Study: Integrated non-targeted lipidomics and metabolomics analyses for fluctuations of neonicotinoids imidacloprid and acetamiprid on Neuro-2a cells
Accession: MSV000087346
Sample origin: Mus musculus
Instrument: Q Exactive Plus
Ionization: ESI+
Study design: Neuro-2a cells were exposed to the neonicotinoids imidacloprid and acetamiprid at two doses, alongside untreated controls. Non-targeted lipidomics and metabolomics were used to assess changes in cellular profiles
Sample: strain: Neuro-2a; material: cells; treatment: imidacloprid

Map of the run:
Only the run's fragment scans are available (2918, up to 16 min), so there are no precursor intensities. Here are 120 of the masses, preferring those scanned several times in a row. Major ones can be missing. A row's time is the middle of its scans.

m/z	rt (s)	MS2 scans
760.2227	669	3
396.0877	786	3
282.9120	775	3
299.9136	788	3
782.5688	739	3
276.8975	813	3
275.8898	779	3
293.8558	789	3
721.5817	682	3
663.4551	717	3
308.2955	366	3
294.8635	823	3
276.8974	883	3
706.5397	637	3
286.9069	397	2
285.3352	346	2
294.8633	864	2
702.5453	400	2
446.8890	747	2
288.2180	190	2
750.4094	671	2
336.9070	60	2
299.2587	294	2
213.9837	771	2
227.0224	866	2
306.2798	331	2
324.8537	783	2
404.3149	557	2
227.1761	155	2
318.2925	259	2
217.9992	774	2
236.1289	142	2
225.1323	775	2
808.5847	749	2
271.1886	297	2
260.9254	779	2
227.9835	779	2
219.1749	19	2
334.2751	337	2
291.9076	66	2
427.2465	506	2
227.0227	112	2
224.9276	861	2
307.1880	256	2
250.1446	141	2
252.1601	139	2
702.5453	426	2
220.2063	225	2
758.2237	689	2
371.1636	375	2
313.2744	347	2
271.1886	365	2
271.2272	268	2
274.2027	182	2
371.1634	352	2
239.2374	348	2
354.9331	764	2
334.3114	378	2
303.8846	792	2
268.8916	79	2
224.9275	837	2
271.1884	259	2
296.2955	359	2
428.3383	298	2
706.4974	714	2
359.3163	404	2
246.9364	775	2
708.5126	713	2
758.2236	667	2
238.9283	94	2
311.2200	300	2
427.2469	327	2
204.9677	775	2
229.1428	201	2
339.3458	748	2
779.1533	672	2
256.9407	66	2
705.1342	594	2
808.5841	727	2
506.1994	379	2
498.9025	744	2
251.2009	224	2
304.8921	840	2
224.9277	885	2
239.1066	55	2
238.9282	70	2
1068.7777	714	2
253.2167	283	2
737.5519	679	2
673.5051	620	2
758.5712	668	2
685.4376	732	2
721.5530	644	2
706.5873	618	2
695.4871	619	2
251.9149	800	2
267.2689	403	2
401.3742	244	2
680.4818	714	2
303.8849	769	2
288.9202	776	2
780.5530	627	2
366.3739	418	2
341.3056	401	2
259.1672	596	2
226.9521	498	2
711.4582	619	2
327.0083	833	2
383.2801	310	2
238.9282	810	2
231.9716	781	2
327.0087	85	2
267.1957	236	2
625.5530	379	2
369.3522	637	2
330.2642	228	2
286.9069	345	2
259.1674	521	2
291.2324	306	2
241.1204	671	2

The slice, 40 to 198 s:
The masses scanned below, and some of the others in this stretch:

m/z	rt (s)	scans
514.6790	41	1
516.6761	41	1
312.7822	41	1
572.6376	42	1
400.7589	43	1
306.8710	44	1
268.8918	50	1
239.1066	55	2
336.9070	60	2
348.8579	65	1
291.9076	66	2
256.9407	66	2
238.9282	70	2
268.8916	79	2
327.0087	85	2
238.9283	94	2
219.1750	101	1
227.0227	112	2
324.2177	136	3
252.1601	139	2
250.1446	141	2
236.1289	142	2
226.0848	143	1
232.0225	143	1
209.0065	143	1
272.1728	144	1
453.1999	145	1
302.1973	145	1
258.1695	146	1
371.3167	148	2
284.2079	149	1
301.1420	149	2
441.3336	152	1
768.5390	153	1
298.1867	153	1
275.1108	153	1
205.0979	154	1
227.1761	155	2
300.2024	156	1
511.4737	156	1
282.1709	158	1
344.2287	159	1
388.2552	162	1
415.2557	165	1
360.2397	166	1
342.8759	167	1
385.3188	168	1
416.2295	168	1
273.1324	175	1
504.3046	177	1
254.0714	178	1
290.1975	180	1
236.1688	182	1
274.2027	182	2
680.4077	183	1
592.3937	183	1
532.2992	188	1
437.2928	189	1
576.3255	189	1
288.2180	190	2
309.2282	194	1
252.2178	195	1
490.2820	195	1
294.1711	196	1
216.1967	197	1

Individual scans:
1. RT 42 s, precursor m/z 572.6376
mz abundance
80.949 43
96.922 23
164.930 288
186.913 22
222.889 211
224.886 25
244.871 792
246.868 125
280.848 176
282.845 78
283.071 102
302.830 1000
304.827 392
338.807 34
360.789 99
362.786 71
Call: Reads as inorganic or metal-containing ion. Estimated probability 0.80.

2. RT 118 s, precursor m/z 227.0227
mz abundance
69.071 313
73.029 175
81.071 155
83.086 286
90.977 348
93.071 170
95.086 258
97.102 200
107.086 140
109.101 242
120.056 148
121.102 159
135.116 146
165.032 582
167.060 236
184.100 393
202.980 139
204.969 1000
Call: Small ions: 120.056 C6H6N3+, 73.029 C3H5O2+, 69.071 C5H9+.

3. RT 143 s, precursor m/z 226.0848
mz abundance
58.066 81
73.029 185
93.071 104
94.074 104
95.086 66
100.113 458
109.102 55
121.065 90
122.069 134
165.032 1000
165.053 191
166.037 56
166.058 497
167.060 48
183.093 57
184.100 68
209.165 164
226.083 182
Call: Small ions: 121.065 C8H9O+, 100.113 C6H14N+, 95.086 C7H11+, 93.071 C7H9+, 73.029 C3H5O2+, 58.066 C3H8N+.

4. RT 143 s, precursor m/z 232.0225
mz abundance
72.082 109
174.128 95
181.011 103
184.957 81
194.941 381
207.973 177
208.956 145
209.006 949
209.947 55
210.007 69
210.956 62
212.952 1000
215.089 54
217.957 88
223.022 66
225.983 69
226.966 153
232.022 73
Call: No confident match or formula.

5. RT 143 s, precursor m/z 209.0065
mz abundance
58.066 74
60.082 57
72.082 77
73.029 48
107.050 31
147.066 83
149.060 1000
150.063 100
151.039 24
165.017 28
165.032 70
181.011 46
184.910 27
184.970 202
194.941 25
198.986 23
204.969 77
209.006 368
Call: No confident match or formula.

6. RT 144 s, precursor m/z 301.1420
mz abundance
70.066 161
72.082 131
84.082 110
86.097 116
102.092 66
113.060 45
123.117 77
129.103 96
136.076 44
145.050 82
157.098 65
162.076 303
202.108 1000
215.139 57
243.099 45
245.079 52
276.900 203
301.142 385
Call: Small ions: 129.103 C6H13N2O+, 123.117 C9H15+, 102.092 C5H12NO+, 86.097 C5H12N+, 84.082 C5H10N+, 72.082 C4H10N+, 70.066 C4H8N+. Commonly read as 70.066 (proline immonium), though other structures fit.

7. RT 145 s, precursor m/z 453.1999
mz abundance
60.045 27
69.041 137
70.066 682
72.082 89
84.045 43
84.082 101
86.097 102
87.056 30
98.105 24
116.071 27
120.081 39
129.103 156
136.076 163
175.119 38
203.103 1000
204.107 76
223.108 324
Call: Small ions: 136.076 C8H10NO+, 129.103 C6H13N2O+, 86.097 C5H12N+, 84.082 C5H10N+, 72.082 C4H10N+, 70.066 C4H8N+. Commonly read as 136.076 (tyrosine immonium), 70.066 (proline immonium), though other structures fit.

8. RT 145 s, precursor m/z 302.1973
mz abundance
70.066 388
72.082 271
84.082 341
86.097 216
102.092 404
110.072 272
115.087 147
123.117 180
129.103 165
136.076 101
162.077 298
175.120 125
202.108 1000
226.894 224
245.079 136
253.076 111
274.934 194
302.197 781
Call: Ion C15H28NO5+, likely [M+H]+ of C15H27NO5; structure open. This scan alone may not settle the call. Estimated probability 0.77.
Assigned peaks: 70.066: C4H8N+ | 72.082: C4H10N+ | 84.082: C5H10N+ | 86.097: C5H12N+ | 102.092: C5H12NO+ | 123.117: C9H15+ | 136.076: C8H10NO+ | 162.077: C6H12NO4+ | 202.108: C9H16NO4+ | 302.197: precursor
Structure candidates for C15H27NO5 [M+H]+, most likely first: CC1(C)CC(OC(=O)CCC(=O)O)CC(C)(C)N1CCO (0.46) | CC1(C)CC(O)CC(C)(C)N1CCOC(=O)CCC(=O)O (0.03) | CCON1C(C)(C)CC(OC(=O)CCC(=O)O)CC1(C)C (0.03) | none of these (0.48)

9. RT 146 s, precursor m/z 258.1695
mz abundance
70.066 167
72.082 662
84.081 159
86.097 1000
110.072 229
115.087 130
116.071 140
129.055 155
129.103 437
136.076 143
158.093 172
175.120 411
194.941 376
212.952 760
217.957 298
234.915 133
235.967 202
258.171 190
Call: Ion formula probably C13H24NO4+. This scan alone may not settle the call.

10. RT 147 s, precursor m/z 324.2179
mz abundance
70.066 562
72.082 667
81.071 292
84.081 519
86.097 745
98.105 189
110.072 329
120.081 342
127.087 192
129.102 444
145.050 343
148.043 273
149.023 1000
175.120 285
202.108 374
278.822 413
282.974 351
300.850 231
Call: Ion formula probably C18H30NO4+. Estimated probability 0.53.
Assigned peaks: 70.066: C4H8N+ | 72.082: C4H10N+ | 81.071: C6H9+ | 84.081: C5H10N+ | 86.097: C5H12N+ | 120.081: C8H10N+ | 145.050: C6H9O4+ | 149.023: C8H5O3+ | 202.108: C9H16NO4+

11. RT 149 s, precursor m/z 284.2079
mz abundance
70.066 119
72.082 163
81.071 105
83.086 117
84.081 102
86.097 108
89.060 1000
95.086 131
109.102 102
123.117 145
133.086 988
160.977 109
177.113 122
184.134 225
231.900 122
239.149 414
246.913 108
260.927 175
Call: Composition C12H30NO6+; not identified further. Estimated probability 0.92. Class: Organooxygen compounds. This scan alone may not settle the call.
Assigned peaks: 81.071: C6H9+ | 83.086: C6H11+ | 89.060: C4H9O2+ | 95.086: C7H11+ | 109.102: C8H13+ | 123.117: C9H15+ | 133.086: C6H13O3+ | 184.134: C10H18NO2+ | 239.149: C10H23O6+ (loss of C2H7N)

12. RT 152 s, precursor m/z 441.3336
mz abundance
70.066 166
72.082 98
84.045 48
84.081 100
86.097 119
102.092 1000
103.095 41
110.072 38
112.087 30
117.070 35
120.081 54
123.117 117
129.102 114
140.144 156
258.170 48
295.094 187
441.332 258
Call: Candidate ion formulas, none certain: C24H45N2O5+, score 0.63. If C24H45N2O5+: fragment formulas: 258.170 C13H24NO4+, 140.144 C9H18N+, 129.102 C6H13N2O+, 123.117 C9H15+, 120.081 C8H10N+, 102.092 C5H12NO+, 86.097 C5H12N+, 84.081 C5H10N+, 84.045 C4H6NO+, 72.082 C4H10N+, 70.066 C4H8N+.

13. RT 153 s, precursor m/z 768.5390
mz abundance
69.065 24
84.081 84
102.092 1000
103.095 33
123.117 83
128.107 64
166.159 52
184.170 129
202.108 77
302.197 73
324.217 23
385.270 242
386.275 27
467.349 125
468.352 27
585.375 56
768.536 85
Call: Small ions: 123.117 C9H15+, 102.092 C5H12NO+, 84.081 C5H10N+.

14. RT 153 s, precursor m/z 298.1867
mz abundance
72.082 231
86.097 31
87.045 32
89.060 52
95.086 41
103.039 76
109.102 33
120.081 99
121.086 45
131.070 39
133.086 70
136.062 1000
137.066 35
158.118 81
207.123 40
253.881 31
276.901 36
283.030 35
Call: Ion formula probably C12H28NO7+. This spectrum alone may not be enough to confirm it. Estimated probability 0.70.
Assigned peaks: 89.060: C4H9O2+ | 95.086: C7H11+ | 103.039: C4H7O3+ | 133.086: C6H13O3+ | 158.118: C8H16NO2+

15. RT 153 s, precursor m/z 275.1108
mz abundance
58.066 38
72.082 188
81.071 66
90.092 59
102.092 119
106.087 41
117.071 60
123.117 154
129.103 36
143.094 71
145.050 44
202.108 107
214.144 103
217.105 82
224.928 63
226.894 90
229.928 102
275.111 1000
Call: Small ions: 129.103 C6H13N2O+, 123.117 C9H15+, 117.071 C9H9+, 106.087 C4H12NO2+, 102.092 C5H12NO+, 90.092 C4H12NO+, 81.071 C6H9+, 72.082 C4H10N+, 58.066 C3H8N+.

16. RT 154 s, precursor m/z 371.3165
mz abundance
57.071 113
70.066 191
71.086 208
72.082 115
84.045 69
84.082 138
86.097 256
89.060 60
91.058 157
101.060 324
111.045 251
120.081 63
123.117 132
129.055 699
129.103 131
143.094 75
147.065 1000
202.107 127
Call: Small ions: 129.103 C6H13N2O+, 129.055 C6H9O3+, 123.117 C9H15+, 120.081 C8H10N+, 111.045 C6H7O2+, 101.060 C5H9O2+, 89.060 C4H9O2+, 86.097 C5H12N+, 84.082 C5H10N+, 84.045 C4H6NO+, 72.082 C4H10N+, 71.086 C5H11+, 70.066 C4H8N+, 57.071 C4H9+. Commonly read as 86.097 (leucine or isoleucine immonium), 70.066 (proline immonium), though other structures fit.

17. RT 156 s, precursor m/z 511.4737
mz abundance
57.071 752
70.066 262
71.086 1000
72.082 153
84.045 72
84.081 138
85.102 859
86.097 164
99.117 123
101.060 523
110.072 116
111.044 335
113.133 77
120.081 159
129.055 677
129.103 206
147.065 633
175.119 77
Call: Small ions: 120.081 C8H10N+, 113.133 C8H17+, 111.044 C6H7O2+, 110.072 C5H8N3+, 101.060 C5H9O2+, 99.117 C7H15+, 86.097 C5H12N+, 85.102 C6H13+, 84.081 C5H10N+, 84.045 C4H6NO+, 72.082 C4H10N+, 71.086 C5H11+, 70.066 C4H8N+, 57.071 C4H9+. Commonly read as 120.081 (phenylalanine immonium), 86.097 (leucine or isoleucine immonium), 70.066 (proline immonium), though other structures fit.

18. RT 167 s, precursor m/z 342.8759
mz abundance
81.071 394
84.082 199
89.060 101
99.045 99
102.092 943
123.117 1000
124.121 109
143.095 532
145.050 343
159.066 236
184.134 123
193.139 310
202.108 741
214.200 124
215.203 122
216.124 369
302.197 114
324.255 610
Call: Small ions: 123.117 C9H15+, 102.092 C5H12NO+, 99.045 C5H7O2+, 89.060 C4H9O2+, 84.082 C5H10N+, 81.071 C6H9+. Commonly read as 84.082 (lysine or pipecolate immonium), though other structures fit.

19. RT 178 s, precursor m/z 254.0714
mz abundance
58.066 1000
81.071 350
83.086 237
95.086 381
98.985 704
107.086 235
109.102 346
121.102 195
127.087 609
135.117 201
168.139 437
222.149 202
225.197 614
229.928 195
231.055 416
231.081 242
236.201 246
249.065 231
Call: Small ions: 127.087 C6H11N2O+, 121.102 C9H13+, 109.102 C8H13+, 107.086 C8H11+, 95.086 C7H11+, 83.086 C6H11+, 81.071 C6H9+, 58.066 C3H8N+.

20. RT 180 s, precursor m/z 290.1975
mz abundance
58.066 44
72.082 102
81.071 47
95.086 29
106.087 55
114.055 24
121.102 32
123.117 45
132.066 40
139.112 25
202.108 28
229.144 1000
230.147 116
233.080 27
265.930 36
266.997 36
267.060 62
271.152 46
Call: Candidate ion formulas, none certain: C14H28NO5+, score 0.40. Small ions: 106.087 C4H12NO2+, 72.082 C4H10N+.

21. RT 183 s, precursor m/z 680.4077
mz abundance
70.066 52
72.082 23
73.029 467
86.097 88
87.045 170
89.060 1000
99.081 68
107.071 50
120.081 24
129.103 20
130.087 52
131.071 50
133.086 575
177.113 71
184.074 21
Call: Ion C29H62NO16+, likely [M+NH4]+ of C29H58O16; structure open. Estimated probability 0.88. Class: Carboxylic acids and derivatives.
Assigned peaks: 73.029: C3H5O2+ | 87.045: C4H7O2+ | 89.060: C4H9O2+ | 99.081: C6H11O+ | 107.071: C4H11O3+ | 131.071: C6H11O3+ | 133.086: C6H13O3+ | 177.113: C8H17O4+
Structure candidates for C29H58O16 [M+NH4]+, most likely first: O=COCCOCCOCCOCCOCCOCCOCCOCCOCCOCCOCCOCCOCCOCCO (in silico) (0.18) | O=C(O)CCOCCOCCOCCOCCOCCOCCOCCOCCOCCOCCOCCOCCOCCO (0.07) | COC(=O)COCCOCCOCCOCCOCCOCCOCCOCCOCCOCCOCCOCCOCCO (0.04) | none of these (0.71)

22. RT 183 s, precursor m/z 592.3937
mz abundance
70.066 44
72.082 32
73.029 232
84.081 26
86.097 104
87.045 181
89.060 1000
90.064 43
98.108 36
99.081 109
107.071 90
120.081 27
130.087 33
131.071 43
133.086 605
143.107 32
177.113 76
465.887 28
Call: Ion C26H58NO13+, likely [M+NH4]+ of C26H54O13; structure open. Estimated probability 0.82. Class: Organooxygen compounds.
Assigned peaks: 73.029: C3H5O2+ | 87.045: C4H7O2+ | 89.060: C4H9O2+ | 99.081: C6H11O+ | 107.071: C4H11O3+ | 131.071: C6H11O3+ | 133.086: C6H13O3+ | 177.113: C8H17O4+

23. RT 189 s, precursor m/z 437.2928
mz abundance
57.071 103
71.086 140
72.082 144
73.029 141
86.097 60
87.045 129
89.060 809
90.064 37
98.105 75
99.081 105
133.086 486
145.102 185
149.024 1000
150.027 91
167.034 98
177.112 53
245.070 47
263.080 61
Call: Small ions: 145.102 C11H13+, 133.086 C6H13O3+, 99.081 C6H11O+, 89.060 C4H9O2+, 87.045 C4H7O2+, 86.097 C5H12N+, 73.029 C3H5O2+, 72.082 C4H10N+, 71.086 C5H11+, 57.071 C4H9+. Commonly read as 133.086 (polyethylene glycol unit), 89.060 (polyethylene glycol unit), though other structures fit.

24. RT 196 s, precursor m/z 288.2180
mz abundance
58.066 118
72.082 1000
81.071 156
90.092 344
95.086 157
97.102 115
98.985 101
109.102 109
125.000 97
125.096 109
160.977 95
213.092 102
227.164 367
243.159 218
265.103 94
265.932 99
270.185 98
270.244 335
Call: Ion formula probably C15H30NO4+. Estimated probability 0.53.
Assigned peaks: 81.071: C6H9+ | 95.086: C7H11+ | 97.102: C7H13+ | 109.102: C8H13+ | 125.096: C8H13O+

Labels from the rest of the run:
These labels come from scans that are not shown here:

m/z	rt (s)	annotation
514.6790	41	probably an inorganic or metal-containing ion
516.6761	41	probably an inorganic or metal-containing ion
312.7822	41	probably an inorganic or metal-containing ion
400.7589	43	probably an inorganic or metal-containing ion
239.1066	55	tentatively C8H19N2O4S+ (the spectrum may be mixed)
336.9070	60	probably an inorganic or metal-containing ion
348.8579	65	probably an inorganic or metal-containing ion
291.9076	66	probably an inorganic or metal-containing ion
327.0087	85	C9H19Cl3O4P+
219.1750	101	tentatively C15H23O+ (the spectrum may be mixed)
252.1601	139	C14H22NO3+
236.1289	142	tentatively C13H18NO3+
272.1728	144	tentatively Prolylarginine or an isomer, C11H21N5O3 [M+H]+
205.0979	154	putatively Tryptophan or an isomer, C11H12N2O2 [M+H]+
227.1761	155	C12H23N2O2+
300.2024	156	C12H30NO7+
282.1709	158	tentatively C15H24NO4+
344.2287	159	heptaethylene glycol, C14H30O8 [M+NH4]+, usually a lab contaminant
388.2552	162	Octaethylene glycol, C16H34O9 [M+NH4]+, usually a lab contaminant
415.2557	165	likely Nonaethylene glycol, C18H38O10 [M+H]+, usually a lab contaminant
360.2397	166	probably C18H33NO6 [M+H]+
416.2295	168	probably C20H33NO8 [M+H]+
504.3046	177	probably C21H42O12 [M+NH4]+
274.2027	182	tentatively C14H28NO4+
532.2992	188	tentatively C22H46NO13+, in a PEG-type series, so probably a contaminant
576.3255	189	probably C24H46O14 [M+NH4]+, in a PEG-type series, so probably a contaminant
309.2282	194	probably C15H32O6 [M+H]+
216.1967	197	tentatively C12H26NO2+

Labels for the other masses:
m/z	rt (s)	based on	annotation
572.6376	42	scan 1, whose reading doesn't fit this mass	not assigned
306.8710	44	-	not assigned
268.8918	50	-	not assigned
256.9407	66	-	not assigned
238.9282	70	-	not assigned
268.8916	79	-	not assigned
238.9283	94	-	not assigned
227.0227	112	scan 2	not assigned
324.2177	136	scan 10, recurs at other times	tentatively C18H30NO4+ (perhaps background, or a peak's tail)
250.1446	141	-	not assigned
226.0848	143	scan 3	not assigned
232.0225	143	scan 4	not assigned
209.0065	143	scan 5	not assigned
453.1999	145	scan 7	not assigned
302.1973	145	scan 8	probably C15H27NO5 [M+H]+
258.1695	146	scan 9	tentatively C13H24NO4+
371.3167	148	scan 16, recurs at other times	not assigned (perhaps background, or a peak's tail)
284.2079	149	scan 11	probably C12H30NO6+, in a PEG-type series, so probably a contaminant
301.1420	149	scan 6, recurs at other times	not assigned (perhaps background, or a peak's tail)
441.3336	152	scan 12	not assigned
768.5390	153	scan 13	not assigned
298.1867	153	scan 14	tentatively C12H28NO7+
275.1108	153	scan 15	not assigned
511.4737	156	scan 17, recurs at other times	not assigned (perhaps background, or a peak's tail)
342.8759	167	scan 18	not assigned
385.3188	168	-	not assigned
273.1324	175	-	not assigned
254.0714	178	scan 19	not assigned
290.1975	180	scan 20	not assigned
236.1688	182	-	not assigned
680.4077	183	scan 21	probably C29H58O16 [M+NH4]+
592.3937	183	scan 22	probably C26H54O13 [M+NH4]+
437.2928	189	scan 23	not assigned
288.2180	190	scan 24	tentatively C15H30NO4+
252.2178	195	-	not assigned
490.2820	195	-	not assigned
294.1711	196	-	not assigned